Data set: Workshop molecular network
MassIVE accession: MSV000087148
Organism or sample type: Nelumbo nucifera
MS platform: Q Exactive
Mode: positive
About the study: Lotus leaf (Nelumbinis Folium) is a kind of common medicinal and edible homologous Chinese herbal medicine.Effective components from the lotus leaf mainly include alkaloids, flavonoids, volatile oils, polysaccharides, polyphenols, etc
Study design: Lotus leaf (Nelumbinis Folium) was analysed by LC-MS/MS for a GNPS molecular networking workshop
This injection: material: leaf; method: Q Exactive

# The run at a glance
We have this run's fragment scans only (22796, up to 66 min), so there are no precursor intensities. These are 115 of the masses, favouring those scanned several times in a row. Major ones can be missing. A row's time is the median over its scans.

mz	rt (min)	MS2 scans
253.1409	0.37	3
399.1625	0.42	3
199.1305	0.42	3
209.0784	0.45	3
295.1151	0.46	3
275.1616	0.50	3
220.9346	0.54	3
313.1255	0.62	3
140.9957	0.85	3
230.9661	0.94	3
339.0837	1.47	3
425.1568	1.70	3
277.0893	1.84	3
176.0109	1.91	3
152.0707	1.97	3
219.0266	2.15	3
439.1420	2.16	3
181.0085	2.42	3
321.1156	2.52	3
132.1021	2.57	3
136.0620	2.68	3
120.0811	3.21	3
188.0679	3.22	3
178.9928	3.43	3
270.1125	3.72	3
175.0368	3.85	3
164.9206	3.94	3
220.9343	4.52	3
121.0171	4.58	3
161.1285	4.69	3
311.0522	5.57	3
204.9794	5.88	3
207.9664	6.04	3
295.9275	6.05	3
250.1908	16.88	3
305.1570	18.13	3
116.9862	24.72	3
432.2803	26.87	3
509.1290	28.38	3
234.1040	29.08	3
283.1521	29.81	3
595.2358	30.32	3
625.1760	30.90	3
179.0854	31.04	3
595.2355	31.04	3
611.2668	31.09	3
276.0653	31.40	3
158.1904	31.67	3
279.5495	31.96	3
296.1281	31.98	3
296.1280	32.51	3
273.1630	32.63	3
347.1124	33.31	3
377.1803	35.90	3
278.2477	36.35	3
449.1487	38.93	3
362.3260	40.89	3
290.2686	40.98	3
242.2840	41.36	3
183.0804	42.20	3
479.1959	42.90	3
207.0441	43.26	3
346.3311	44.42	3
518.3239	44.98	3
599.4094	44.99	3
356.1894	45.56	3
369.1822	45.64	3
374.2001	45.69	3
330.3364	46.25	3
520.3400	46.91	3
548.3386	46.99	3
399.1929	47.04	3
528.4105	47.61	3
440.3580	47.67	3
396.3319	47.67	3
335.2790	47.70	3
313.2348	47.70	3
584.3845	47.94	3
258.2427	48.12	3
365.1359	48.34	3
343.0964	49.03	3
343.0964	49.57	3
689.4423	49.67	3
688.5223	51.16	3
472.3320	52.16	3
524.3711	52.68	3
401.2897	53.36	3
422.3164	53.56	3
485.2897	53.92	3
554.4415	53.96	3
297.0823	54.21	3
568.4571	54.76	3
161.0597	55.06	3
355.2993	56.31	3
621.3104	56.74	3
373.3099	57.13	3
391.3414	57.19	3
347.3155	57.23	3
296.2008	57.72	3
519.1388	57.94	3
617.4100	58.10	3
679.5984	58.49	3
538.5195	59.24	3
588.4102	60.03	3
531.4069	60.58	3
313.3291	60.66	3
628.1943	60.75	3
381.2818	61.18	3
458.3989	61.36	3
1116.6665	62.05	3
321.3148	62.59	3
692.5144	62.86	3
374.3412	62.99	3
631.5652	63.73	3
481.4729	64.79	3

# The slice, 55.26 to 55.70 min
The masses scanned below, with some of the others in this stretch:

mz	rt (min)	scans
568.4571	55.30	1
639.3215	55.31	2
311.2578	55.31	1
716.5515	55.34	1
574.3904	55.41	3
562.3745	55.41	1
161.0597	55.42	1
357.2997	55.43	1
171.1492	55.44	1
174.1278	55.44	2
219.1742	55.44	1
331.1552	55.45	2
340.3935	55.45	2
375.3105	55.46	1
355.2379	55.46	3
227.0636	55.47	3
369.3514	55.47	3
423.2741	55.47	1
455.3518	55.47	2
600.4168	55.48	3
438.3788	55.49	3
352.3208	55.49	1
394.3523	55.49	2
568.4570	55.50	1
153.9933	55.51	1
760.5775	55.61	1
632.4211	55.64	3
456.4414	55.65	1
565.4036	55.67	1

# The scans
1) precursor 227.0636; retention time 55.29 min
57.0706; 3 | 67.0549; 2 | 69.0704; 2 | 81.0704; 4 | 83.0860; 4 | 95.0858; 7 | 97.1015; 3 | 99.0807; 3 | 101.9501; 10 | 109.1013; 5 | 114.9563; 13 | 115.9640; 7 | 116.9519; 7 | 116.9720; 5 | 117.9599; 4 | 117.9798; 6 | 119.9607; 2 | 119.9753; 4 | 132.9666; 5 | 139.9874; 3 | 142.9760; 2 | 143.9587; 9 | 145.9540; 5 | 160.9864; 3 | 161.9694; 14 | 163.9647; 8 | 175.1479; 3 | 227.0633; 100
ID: Unknown.

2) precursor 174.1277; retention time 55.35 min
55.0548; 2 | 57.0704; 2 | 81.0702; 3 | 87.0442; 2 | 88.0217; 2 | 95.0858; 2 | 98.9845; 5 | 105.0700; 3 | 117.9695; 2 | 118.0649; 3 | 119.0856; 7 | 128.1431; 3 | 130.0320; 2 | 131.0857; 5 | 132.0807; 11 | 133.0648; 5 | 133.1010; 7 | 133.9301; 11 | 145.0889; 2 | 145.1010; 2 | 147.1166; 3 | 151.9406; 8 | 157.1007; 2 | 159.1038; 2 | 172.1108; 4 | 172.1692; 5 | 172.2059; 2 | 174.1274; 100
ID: Composition C12H16N+; not identified further.
Fragment ions: 174.1274 precursor; 159.1038 C11H13N+•; 157.1007 C12H13+ (NH3 lost); 147.1166 C11H15+ (HCN lost); 145.1010 C11H13+ (CH3N lost); 145.0889 C10H11N+•; 133.1010 C10H13+ (C2H3N lost); 132.0807 C9H10N+ (C3H6 lost); 131.0857 C10H11+ (C2H5N lost); 119.0856 C9H11+ (C3H5N lost); 118.0649 C8H8N+ (C4H8 lost); 105.0700 C8H9+ (C4H7N lost); 95.0858 C7H11+ (C5H5N lost); 81.0702 C6H9+ (C6H7N lost); 57.0704 C4H9+; 55.0548 C4H7+

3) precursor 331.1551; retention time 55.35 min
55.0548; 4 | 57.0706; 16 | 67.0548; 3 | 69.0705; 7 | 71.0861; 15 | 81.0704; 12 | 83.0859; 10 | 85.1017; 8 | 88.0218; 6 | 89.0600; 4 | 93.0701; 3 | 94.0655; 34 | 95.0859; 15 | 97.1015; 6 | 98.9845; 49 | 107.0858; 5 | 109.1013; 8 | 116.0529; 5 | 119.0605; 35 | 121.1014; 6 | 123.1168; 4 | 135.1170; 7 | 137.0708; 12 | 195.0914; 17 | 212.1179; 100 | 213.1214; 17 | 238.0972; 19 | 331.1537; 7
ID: Best ion formula, uncertain: C20H19N4O+. Class: Benzene and substituted derivatives.
Chance of each structure for C20H18N4O [M+H]+: 1-(N,N'-diphenylcarbamimidoyl)-3-phenylurea, O=C(NC(=Nc1ccccc1)Nc1ccccc1)Nc1ccccc1 (33%); not listed (67%)
Fragment ions: 331.1537 precursor; 238.0972 C14H12N3O+ (C6H7N lost); 212.1179 C13H14N3+; 195.0914 C13H11N2+; 137.0708 C7H9N2O+; 121.1014 C9H13+; 119.0605 C7H7N2+; 109.1013 C8H13+; 107.0858 C8H11+; 95.0859 C7H11+; 94.0655 C6H8N+; 83.0859 C6H11+; 81.0704 C6H9+; 71.0861 C5H11+; 69.0705 C5H9+; 57.0706 C4H9+

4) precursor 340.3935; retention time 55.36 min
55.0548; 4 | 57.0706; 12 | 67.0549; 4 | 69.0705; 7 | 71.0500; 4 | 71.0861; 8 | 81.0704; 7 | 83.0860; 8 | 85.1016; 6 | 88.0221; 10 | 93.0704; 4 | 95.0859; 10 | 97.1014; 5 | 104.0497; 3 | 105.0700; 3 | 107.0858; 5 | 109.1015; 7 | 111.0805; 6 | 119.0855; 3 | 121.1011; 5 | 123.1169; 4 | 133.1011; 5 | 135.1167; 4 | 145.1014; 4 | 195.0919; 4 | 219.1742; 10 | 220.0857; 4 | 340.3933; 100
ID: By mass alone: 135.1167 C10H15+, 133.1011 C10H13+, 123.1169 C9H15+, 121.1011 C9H13+, 119.0855 C9H11+, 111.0805 C7H11O+, 109.1015 C8H13+, 107.0858 C8H11+, 105.0700 C8H9+, 104.0497 C7H6N+, 97.1014 C7H13+, 95.0859 C7H11+, 93.0704 C7H9+, 85.1016 C6H13+, 83.0860 C6H11+, 81.0704 C6H9+.

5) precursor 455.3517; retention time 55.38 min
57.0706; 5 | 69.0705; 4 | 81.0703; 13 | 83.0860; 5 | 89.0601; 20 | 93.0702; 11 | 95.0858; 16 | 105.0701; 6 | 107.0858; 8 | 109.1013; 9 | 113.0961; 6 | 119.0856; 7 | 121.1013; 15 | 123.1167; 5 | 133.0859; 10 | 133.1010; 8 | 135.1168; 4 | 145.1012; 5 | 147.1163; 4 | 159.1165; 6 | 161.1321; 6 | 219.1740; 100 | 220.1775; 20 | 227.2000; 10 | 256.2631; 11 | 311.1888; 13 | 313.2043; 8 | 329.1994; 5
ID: Composition C30H47O3+; not identified further.
Fragment ions: 227.2000 C14H27O2+; 219.1740 C15H23O+; 161.1321 C12H17+; 159.1165 C12H15+; 147.1163 C11H15+; 145.1012 C11H13+; 135.1168 C10H15+; 133.1010 C10H13+; 123.1167 C9H15+; 121.1013 C9H13+; 119.0856 C9H11+; 113.0961 C7H13O+; 109.1013 C8H13+; 107.0858 C8H11+; 105.0701 C8H9+; 95.0858 C7H11+; 93.0702 C7H9+; 83.0860 C6H11+; 81.0703 C6H9+; 69.0705 C5H9+; 57.0706 C4H9+

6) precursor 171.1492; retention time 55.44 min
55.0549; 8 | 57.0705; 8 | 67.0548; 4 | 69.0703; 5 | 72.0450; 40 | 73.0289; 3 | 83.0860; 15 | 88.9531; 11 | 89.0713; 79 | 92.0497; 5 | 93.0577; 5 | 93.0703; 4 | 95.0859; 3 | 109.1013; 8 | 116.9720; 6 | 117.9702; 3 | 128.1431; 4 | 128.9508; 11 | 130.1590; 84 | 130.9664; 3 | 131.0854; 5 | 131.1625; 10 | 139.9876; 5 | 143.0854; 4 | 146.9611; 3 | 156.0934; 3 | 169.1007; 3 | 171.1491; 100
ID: Tentatively 3-Cyclohexyl-1,1-dimethylurea, CN(C)C(=O)NC1CCCCC1 (C9H18N2O, [M+H]+).
Chance of each structure for C9H18N2O [M+H]+: 3-Cyclohexyl-1,1-dimethylurea, CN(C)C(=O)NC1CCCCC1 (50%); not listed (50%)
Fragment ions: 171.1491 precursor; 128.1431 C8H18N+ (HNCO lost); 109.1013 C8H13+ (CH6N2O lost); 93.0703 C7H9+; 92.0497 C6H6N+; 89.0713 C3H9N2O+ (C6H10 lost); 83.0860 C6H11+ (C3H8N2O lost); 72.0450 C3H6NO+ (C6H13N lost); 69.0703 C5H9+; 67.0548 C5H7+; 57.0705 C4H9+; 55.0549 C4H7+

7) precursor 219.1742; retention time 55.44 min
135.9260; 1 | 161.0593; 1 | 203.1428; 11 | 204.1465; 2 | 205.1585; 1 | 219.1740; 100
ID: Likely formula C15H22O ([M+H]+, ion C15H23O+).
Chance of each structure for C15H22O [M+H]+: 3,4,4a,8,8-pentamethyl-6,7-dihydro-5H-naphthalen-2-one, CC1=C(C)C2(C)CCCC(C)(C)C2=CC1=O (15%); 2,2,3,4,5,6,7-heptamethyl-4H-1-benzofuran, CC1=C2OC(C)(C)C(C)=C2C(C)C(C)=C1C (6%); not listed (79%)
Fragment ions: 219.1740 precursor; 205.1585 C14H21O+ (CH2 lost); 203.1428 C14H19O+ (CH4 lost)

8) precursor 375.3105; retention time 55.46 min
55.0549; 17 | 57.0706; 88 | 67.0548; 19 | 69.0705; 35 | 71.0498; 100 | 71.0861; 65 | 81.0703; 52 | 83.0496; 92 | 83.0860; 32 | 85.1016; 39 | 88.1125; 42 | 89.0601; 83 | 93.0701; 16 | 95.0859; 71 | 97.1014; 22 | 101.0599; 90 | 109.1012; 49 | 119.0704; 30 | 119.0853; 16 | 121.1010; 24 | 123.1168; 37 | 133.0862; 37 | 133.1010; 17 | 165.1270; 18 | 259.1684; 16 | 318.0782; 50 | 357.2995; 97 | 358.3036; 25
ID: Likely formula C21H42O5 ([M+H]+, ion C21H43O5+).
Chance of each structure for C21H42O5 [M+H]+: [3-hydroxy-2,2-bis(hydroxymethyl)propyl] hexadecanoate, CCCCCCCCCCCCCCCC(=O)OCC(CO)(CO)CO (35%); not listed (65%)
Fragment ions: 357.2995 C21H41O4+ (H2O lost); 165.1270 C11H17O+; 133.1010 C10H13+; 123.1168 C9H15+; 121.1010 C9H13+; 119.0853 C9H11+; 119.0704 C5H11O3+; 109.1012 C8H13+; 101.0599 C5H9O2+; 97.1014 C7H13+; 95.0859 C7H11+; 93.0701 C7H9+; 85.1016 C6H13+; 83.0860 C6H11+; 83.0496 C5H7O+; 81.0703 C6H9+; 71.0861 C5H11+; 71.0498 C4H7O+; 69.0705 C5H9+; 67.0548 C5H7+; 57.0706 C4H9+; 55.0549 C4H7+

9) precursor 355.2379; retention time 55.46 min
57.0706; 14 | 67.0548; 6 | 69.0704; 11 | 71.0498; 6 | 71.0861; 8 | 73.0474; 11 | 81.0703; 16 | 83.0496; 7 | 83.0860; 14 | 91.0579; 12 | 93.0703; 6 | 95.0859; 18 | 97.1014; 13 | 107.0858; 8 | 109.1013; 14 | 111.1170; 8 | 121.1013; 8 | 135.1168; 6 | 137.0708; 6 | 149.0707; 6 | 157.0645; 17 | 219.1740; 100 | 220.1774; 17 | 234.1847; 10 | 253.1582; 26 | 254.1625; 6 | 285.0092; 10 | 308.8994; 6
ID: Likely formula C22H30N2O2 ([M+H]+, ion C22H31N2O2+). This scan alone may not settle the call.
Chance of each structure for C22H30N2O2 [M+H]+: 1-[(3,5-ditert-butyl-4-hydroxyphenyl)methyl]-3-phenylurea, CC(C)(C)c1cc(CNC(=O)Nc2ccccc2)cc(C(C)(C)C)c1O (26%); not listed (74%)
Fragment ions: 253.1582 C18H21O+; 234.1847 C15H24NO+; 219.1740 C15H23O+; 157.0645 C11H9O+; 149.0707 C8H9N2O+; 137.0708 C7H9N2O+; 135.1168 C10H15+; 121.1013 C9H13+; 111.1170 C8H15+; 109.1013 C8H13+; 107.0858 C8H11+; 97.1014 C7H13+; 95.0859 C7H11+; 93.0703 C7H9+; 83.0860 C6H11+; 83.0496 C5H7O+; 81.0703 C6H9+; 71.0861 C5H11+; 71.0498 C4H7O+; 69.0704 C5H9+; 67.0548 C5H7+; 57.0706 C4H9+

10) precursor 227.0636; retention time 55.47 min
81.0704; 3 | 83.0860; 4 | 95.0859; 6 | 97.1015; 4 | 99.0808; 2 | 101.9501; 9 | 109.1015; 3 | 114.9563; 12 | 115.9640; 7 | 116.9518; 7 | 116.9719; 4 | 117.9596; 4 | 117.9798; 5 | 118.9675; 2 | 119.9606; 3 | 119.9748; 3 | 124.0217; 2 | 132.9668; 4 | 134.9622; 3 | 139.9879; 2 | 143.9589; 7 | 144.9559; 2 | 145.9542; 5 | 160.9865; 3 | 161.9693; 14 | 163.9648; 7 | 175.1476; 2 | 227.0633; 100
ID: Unassigned.

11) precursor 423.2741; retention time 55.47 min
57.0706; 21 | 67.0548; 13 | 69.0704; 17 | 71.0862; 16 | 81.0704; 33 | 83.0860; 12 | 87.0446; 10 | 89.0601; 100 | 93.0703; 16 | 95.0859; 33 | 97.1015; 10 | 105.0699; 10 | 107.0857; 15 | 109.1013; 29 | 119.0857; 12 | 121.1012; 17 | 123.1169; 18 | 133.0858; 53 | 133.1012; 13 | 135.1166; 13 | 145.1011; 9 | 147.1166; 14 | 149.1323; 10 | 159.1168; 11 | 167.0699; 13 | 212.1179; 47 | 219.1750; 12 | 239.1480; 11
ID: Best ion formula, uncertain: C24H39O6+.
Fragment ions: 219.1750 C15H23O+; 167.0699 C9H11O3+; 159.1168 C12H15+; 149.1323 C11H17+; 147.1166 C11H15+; 145.1011 C11H13+; 135.1166 C10H15+; 133.1012 C10H13+; 123.1169 C9H15+; 121.1012 C9H13+; 119.0857 C9H11+; 109.1013 C8H13+; 107.0857 C8H11+; 105.0699 C8H9+; 97.1015 C7H13+; 95.0859 C7H11+; 93.0703 C7H9+; 87.0446 C4H7O2+; 83.0860 C6H11+; 81.0704 C6H9+; 71.0862 C5H11+; 69.0704 C5H9+; 67.0548 C5H7+; 57.0706 C4H9+

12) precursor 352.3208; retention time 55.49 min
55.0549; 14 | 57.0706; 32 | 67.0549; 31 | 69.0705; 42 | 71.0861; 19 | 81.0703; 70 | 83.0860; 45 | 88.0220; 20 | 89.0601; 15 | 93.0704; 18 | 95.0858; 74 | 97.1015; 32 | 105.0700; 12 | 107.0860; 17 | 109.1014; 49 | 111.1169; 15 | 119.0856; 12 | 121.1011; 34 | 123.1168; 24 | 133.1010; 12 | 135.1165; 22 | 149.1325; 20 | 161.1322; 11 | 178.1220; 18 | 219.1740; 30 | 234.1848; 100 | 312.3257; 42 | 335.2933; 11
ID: Composition C22H42NO2+; not identified further.
Fragment ions: 178.1220 C11H16NO+; 161.1322 C12H17+; 149.1325 C11H17+; 135.1165 C10H15+; 133.1010 C10H13+; 123.1168 C9H15+; 121.1011 C9H13+; 119.0856 C9H11+; 111.1169 C8H15+; 109.1014 C8H13+; 107.0860 C8H11+; 105.0700 C8H9+; 97.1015 C7H13+; 95.0858 C7H11+; 93.0704 C7H9+; 83.0860 C6H11+; 81.0703 C6H9+; 71.0861 C5H11+; 69.0705 C5H9+; 67.0549 C5H7+; 57.0706 C4H9+; 55.0549 C4H7+

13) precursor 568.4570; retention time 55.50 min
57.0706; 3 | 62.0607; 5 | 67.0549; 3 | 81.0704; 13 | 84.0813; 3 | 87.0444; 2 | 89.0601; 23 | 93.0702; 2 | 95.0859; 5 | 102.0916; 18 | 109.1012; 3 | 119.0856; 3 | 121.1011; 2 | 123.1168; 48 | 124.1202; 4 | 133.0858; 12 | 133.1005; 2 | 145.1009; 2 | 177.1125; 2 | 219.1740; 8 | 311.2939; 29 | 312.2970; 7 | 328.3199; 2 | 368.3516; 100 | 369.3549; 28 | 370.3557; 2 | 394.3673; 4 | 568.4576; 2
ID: Likely formula C33H61NO6 ([M+H]+, ion C33H62NO6+).
Chance of each structure for C33H61NO6 [M+H]+: CCCCCCCCCCCCCCCCCC(=O)OCCN1C(C)(C)CC(OC(=O)CCC(=O)O)CC1(C)C (in silico) (22%); not listed (78%)
Fragment ions: 568.4576 precursor; 394.3673 C25H48NO2+; 368.3516 C23H46NO2+; 311.2939 C20H39O2+; 219.1740 C15H23O+; 123.1168 C9H15+; 102.0916 C5H12NO+; 95.0859 C7H11+; 81.0704 C6H9+; 62.0607 C2H8NO+

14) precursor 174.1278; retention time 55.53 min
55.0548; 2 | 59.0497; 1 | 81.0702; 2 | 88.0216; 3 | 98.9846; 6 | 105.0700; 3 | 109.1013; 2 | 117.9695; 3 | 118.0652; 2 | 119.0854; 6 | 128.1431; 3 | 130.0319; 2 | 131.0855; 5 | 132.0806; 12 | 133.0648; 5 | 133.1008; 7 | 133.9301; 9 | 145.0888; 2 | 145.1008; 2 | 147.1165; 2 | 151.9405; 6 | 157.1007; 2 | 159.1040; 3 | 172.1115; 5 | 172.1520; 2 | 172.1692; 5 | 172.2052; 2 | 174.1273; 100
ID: Composition C12H16N+; not identified further.
Fragment ions: 174.1273 precursor; 159.1040 C11H13N+•; 157.1007 C12H13+ (NH3 lost); 147.1165 C11H15+ (HCN lost); 145.1008 C11H13+ (CH3N lost); 145.0888 C10H11N+•; 133.1008 C10H13+ (C2H3N lost); 132.0806 C9H10N+ (C3H6 lost); 131.0855 C10H11+ (C2H5N lost); 119.0854 C9H11+ (C3H5N lost); 118.0652 C8H8N+ (C4H8 lost); 109.1013 C8H13+ (C4H3N lost); 105.0700 C8H9+ (C4H7N lost); 81.0702 C6H9+ (C6H7N lost); 55.0548 C4H7+

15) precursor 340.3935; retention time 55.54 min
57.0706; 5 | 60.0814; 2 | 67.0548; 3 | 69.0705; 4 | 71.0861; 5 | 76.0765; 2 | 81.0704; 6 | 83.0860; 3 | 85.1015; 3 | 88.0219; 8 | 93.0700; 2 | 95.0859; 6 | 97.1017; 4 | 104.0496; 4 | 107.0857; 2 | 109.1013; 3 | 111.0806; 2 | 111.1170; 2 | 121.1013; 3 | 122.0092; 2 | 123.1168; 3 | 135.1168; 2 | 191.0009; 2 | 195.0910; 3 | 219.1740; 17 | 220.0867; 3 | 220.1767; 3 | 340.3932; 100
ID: By mass alone: 135.1168 C10H15+, 123.1168 C9H15+, 121.1013 C9H13+, 111.1170 C8H15+, 111.0806 C7H11O+, 109.1013 C8H13+, 107.0857 C8H11+, 104.0496 C7H6N+, 97.1017 C7H13+, 95.0859 C7H11+, 93.0700 C7H9+, 85.1015 C6H13+, 83.0860 C6H11+, 81.0704 C6H9+, 71.0861 C5H11+.

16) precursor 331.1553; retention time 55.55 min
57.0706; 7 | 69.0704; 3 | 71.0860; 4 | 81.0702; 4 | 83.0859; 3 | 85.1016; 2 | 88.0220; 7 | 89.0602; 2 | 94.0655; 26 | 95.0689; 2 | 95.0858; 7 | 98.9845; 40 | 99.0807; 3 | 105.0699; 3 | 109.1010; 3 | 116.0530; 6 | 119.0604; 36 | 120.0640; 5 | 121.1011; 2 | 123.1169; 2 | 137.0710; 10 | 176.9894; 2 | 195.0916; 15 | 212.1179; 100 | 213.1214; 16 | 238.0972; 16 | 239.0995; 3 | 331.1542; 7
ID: Best ion formula, uncertain: C20H19N4O+. Class: Benzene and substituted derivatives.
Chance of each structure for C20H18N4O [M+H]+: 1-(N,N'-diphenylcarbamimidoyl)-3-phenylurea, O=C(NC(=Nc1ccccc1)Nc1ccccc1)Nc1ccccc1 (34%); not listed (66%)
Fragment ions: 331.1542 precursor; 238.0972 C14H12N3O+ (C6H7N lost); 212.1179 C13H14N3+; 195.0916 C13H11N2+; 137.0710 C7H9N2O+; 119.0604 C7H7N2+; 95.0858 C7H11+; 94.0655 C6H8N+; 57.0706 C4H9+

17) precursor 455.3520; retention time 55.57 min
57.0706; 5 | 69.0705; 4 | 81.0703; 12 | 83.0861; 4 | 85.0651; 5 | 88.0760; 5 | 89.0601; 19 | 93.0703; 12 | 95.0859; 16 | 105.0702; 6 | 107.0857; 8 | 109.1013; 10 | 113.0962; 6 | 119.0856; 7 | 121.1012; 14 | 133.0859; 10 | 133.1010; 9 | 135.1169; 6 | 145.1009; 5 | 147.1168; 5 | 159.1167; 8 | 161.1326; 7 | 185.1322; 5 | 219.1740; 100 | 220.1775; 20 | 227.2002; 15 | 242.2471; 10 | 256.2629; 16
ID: Composition C30H47O3+; not identified further.
Fragment ions: 227.2002 C14H27O2+; 219.1740 C15H23O+; 185.1322 C14H17+; 161.1326 C12H17+; 159.1167 C12H15+; 147.1168 C11H15+; 145.1009 C11H13+; 135.1169 C10H15+; 133.1010 C10H13+; 121.1012 C9H13+; 119.0856 C9H11+; 113.0962 C7H13O+; 109.1013 C8H13+; 107.0857 C8H11+; 105.0702 C8H9+; 95.0859 C7H11+; 93.0703 C7H9+; 85.0651 C5H9O+; 83.0861 C6H11+; 81.0703 C6H9+; 69.0705 C5H9+; 57.0706 C4H9+

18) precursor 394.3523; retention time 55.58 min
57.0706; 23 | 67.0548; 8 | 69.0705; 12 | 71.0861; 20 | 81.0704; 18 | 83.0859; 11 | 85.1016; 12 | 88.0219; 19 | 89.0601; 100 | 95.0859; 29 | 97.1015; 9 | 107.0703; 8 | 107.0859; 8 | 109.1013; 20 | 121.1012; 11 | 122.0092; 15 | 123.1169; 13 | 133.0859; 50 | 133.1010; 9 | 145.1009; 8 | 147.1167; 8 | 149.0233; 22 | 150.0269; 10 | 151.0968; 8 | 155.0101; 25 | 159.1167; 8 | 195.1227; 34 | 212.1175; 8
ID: By mass alone: 159.1167 C12H15+, 151.0968 C6H15O4+, 147.1167 C11H15+, 145.1009 C11H13+, 133.1010 C10H13+, 133.0859 C6H13O3+, 123.1169 C9H15+, 121.1012 C9H13+, 109.1013 C8H13+, 107.0859 C8H11+, 107.0703 C4H11O3+, 97.1015 C7H13+, 95.0859 C7H11+, 89.0601 C4H9O2+, 85.1016 C6H13+, 83.0859 C6H11+, 81.0704 C6H9+. Commonly read as 133.0859 (polyethylene glycol unit), 89.0601 (polyethylene glycol unit), though other structures fit.

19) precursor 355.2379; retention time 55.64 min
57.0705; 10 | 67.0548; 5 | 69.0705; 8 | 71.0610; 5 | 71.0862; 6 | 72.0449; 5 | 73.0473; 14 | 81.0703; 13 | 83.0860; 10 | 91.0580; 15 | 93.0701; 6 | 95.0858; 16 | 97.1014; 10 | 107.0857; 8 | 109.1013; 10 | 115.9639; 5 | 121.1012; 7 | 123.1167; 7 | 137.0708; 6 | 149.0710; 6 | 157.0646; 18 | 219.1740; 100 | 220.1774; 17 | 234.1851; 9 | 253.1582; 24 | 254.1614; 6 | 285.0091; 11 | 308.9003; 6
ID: Likely formula C22H30N2O2 ([M+H]+, ion C22H31N2O2+). Class: Benzene and substituted derivatives. This scan alone may not settle the call.
Chance of each structure for C22H30N2O2 [M+H]+: 1-[(3,5-ditert-butyl-4-hydroxyphenyl)methyl]-3-phenylurea, CC(C)(C)c1cc(CNC(=O)Nc2ccccc2)cc(C(C)(C)C)c1O (26%); not listed (74%)
Fragment ions: 253.1582 C18H21O+; 234.1851 C15H24NO+; 219.1740 C15H23O+; 157.0646 C11H9O+; 149.0710 C8H9N2O+; 137.0708 C7H9N2O+; 123.1167 C9H15+; 121.1012 C9H13+; 109.1013 C8H13+; 107.0857 C8H11+; 97.1014 C7H13+; 95.0858 C7H11+; 93.0701 C7H9+; 83.0860 C6H11+; 81.0703 C6H9+; 72.0449 C3H6NO+; 71.0862 C5H11+; 71.0610 C3H7N2+; 69.0705 C5H9+; 67.0548 C5H7+; 57.0705 C4H9+

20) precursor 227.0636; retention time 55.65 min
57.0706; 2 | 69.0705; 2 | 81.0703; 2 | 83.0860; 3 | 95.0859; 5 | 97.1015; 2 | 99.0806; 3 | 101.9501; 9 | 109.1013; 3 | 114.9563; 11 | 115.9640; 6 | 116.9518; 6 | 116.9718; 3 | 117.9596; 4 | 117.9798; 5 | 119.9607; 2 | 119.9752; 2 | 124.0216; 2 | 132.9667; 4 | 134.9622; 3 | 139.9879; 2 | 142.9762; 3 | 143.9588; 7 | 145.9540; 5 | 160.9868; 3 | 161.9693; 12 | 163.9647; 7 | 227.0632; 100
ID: Unassigned.

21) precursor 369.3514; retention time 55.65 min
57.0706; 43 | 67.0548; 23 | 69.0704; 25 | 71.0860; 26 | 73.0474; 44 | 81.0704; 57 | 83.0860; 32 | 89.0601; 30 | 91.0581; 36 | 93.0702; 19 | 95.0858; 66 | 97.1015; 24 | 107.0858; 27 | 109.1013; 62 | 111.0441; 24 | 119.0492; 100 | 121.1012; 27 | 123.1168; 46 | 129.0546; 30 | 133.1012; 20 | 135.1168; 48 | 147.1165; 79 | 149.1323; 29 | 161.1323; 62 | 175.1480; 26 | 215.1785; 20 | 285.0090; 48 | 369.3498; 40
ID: Composition C27H45+; not identified further.
Chance of each structure: Cholestan-3-One, CC(C)CCCC(C)C1CCC2C3CCC4CC(=O)CCC4(C)C3CCC12C as [M+H-H2O]+ (7%); Cholesterol, CC(C)CCCC(C)C1CCC2C3CC=C4CC(O)CCC4(C)C3CCC12C as [M+H-H2O]+ (5%); 9,10-seco-5,7,10(19)-cholestatriene, C=C1CCCCC1=CC=C1CCCC2(C)C1CCC2C(C)CCCC(C)C as [M+H]+ (5%); CC(C)CCCC(C)C1CCC2C3C(O)CC4=CCCCC4(C)C3CCC12C as [M+H-H2O]+ (4%); not listed (79%)
Fragment ions: 369.3498 precursor; 175.1480 C13H19+; 161.1323 C12H17+; 149.1323 C11H17+; 147.1165 C11H15+; 135.1168 C10H15+; 133.1012 C10H13+; 123.1168 C9H15+; 121.1012 C9H13+; 109.1013 C8H13+; 107.0858 C8H11+; 97.1015 C7H13+; 95.0858 C7H11+; 93.0702 C7H9+; 83.0860 C6H11+; 81.0704 C6H9+; 71.0860 C5H11+; 69.0704 C5H9+; 67.0548 C5H7+; 57.0706 C4H9+

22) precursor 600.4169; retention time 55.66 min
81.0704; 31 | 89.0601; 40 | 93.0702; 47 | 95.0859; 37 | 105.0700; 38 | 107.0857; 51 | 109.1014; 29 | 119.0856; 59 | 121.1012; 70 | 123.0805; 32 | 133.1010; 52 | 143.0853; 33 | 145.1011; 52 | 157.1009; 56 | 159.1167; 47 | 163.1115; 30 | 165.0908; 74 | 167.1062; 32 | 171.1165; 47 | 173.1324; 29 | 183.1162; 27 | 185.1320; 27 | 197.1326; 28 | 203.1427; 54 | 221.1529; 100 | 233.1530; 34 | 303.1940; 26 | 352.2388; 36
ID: By mass alone: 173.1324 C13H17+, 171.1165 C13H15+, 163.1115 C11H15O+, 159.1167 C12H15+, 157.1009 C12H13+, 145.1011 C11H13+, 143.0853 C11H11+, 133.1010 C10H13+, 123.0805 C8H11O+, 121.1012 C9H13+, 119.0856 C9H11+, 109.1014 C8H13+, 107.0857 C8H11+, 105.0700 C8H9+, 95.0859 C7H11+, 93.0702 C7H9+, 89.0601 C4H9O2+, 81.0704 C6H9+. Commonly read as 89.0601 (polyethylene glycol unit), though other structures fit.

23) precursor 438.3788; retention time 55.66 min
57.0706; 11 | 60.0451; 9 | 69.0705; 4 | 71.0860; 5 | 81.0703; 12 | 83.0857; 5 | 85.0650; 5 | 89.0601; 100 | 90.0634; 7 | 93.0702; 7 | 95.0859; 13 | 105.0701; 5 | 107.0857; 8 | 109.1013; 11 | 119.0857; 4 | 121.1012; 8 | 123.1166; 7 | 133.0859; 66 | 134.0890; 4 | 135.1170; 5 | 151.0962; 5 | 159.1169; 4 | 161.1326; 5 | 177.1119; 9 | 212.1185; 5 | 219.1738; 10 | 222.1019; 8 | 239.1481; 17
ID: Likely formula C23H48O6 ([M+NH4]+, ion C23H52NO6+). Class: Organooxygen compounds. This scan alone may not settle the call.
Chance of each structure for C23H48O6 [M+NH4]+: 2-[2-[2-[2-(2-tridecoxyethoxy)ethoxy]ethoxy]ethoxy]ethanol, CCCCCCCCCCCCCOCCOCCOCCOCCOCCO (23%); not listed (77%)
Fragment ions: 219.1738 C15H23O+; 161.1326 C12H17+; 159.1169 C12H15+; 151.0962 C6H15O4+; 135.1170 C10H15+; 123.1166 C9H15+; 121.1012 C9H13+; 119.0857 C9H11+; 109.1013 C8H13+; 107.0857 C8H11+; 105.0701 C8H9+; 95.0859 C7H11+; 93.0702 C7H9+; 85.0650 C5H9O+; 83.0857 C6H11+; 81.0703 C6H9+; 71.0860 C5H11+; 69.0705 C5H9+; 57.0706 C4H9+

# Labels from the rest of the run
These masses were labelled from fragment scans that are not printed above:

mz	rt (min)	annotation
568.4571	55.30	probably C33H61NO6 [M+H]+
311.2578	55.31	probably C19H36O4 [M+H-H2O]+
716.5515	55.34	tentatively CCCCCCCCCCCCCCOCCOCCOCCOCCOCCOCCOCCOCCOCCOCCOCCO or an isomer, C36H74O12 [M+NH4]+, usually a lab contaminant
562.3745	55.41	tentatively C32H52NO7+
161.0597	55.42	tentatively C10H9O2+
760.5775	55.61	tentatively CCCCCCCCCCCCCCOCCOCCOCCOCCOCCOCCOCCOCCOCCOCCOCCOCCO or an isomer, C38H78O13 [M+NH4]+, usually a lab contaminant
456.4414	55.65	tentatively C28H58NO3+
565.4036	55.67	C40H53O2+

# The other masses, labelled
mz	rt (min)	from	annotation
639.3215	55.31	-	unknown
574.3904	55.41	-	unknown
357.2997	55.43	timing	probably [M+H-H2O]+ of the molecule that gives 375.3105 (C21H42O5)
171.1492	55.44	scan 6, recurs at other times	tentatively 3-Cyclohexyl-1,1-dimethylurea, C9H18N2O [M+H]+ (perhaps background, or a peak's tail)
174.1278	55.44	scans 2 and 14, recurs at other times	C12H16N+ (perhaps background, or a peak's tail)
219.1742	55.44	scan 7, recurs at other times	probably C15H22O [M+H]+ (perhaps background, or a peak's tail)
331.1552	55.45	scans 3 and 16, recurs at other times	tentatively C20H19N4O+ (perhaps background, or a peak's tail)
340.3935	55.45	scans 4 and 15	unknown
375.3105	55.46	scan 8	probably C21H42O5 [M+H]+
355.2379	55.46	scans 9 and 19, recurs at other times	probably C22H30N2O2 [M+H]+ (perhaps background, or a peak's tail)
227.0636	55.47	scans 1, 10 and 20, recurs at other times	unknown (perhaps background, or a peak's tail)
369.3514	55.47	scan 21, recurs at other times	C27H45+ (perhaps background, or a peak's tail)
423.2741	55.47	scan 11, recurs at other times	tentatively C24H39O6+ (perhaps background, or a peak's tail)
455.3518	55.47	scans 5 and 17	C30H47O3+
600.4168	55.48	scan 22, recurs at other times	unknown (perhaps background, or a peak's tail)
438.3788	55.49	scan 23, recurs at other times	probably C23H48O6 [M+NH4]+ (perhaps background, or a peak's tail)
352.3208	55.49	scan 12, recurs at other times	C22H42NO2+ (perhaps background, or a peak's tail)
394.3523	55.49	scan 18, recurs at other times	unknown (perhaps background, or a peak's tail)
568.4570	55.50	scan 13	probably C33H61NO6 [M+H]+
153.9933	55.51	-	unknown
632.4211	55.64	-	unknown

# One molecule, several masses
- At 55.46 min, 2 masses probably come from one molecule, C21H42O5: 375.3105 [M+H]+ and 357.2997 [M+H-H2O]+.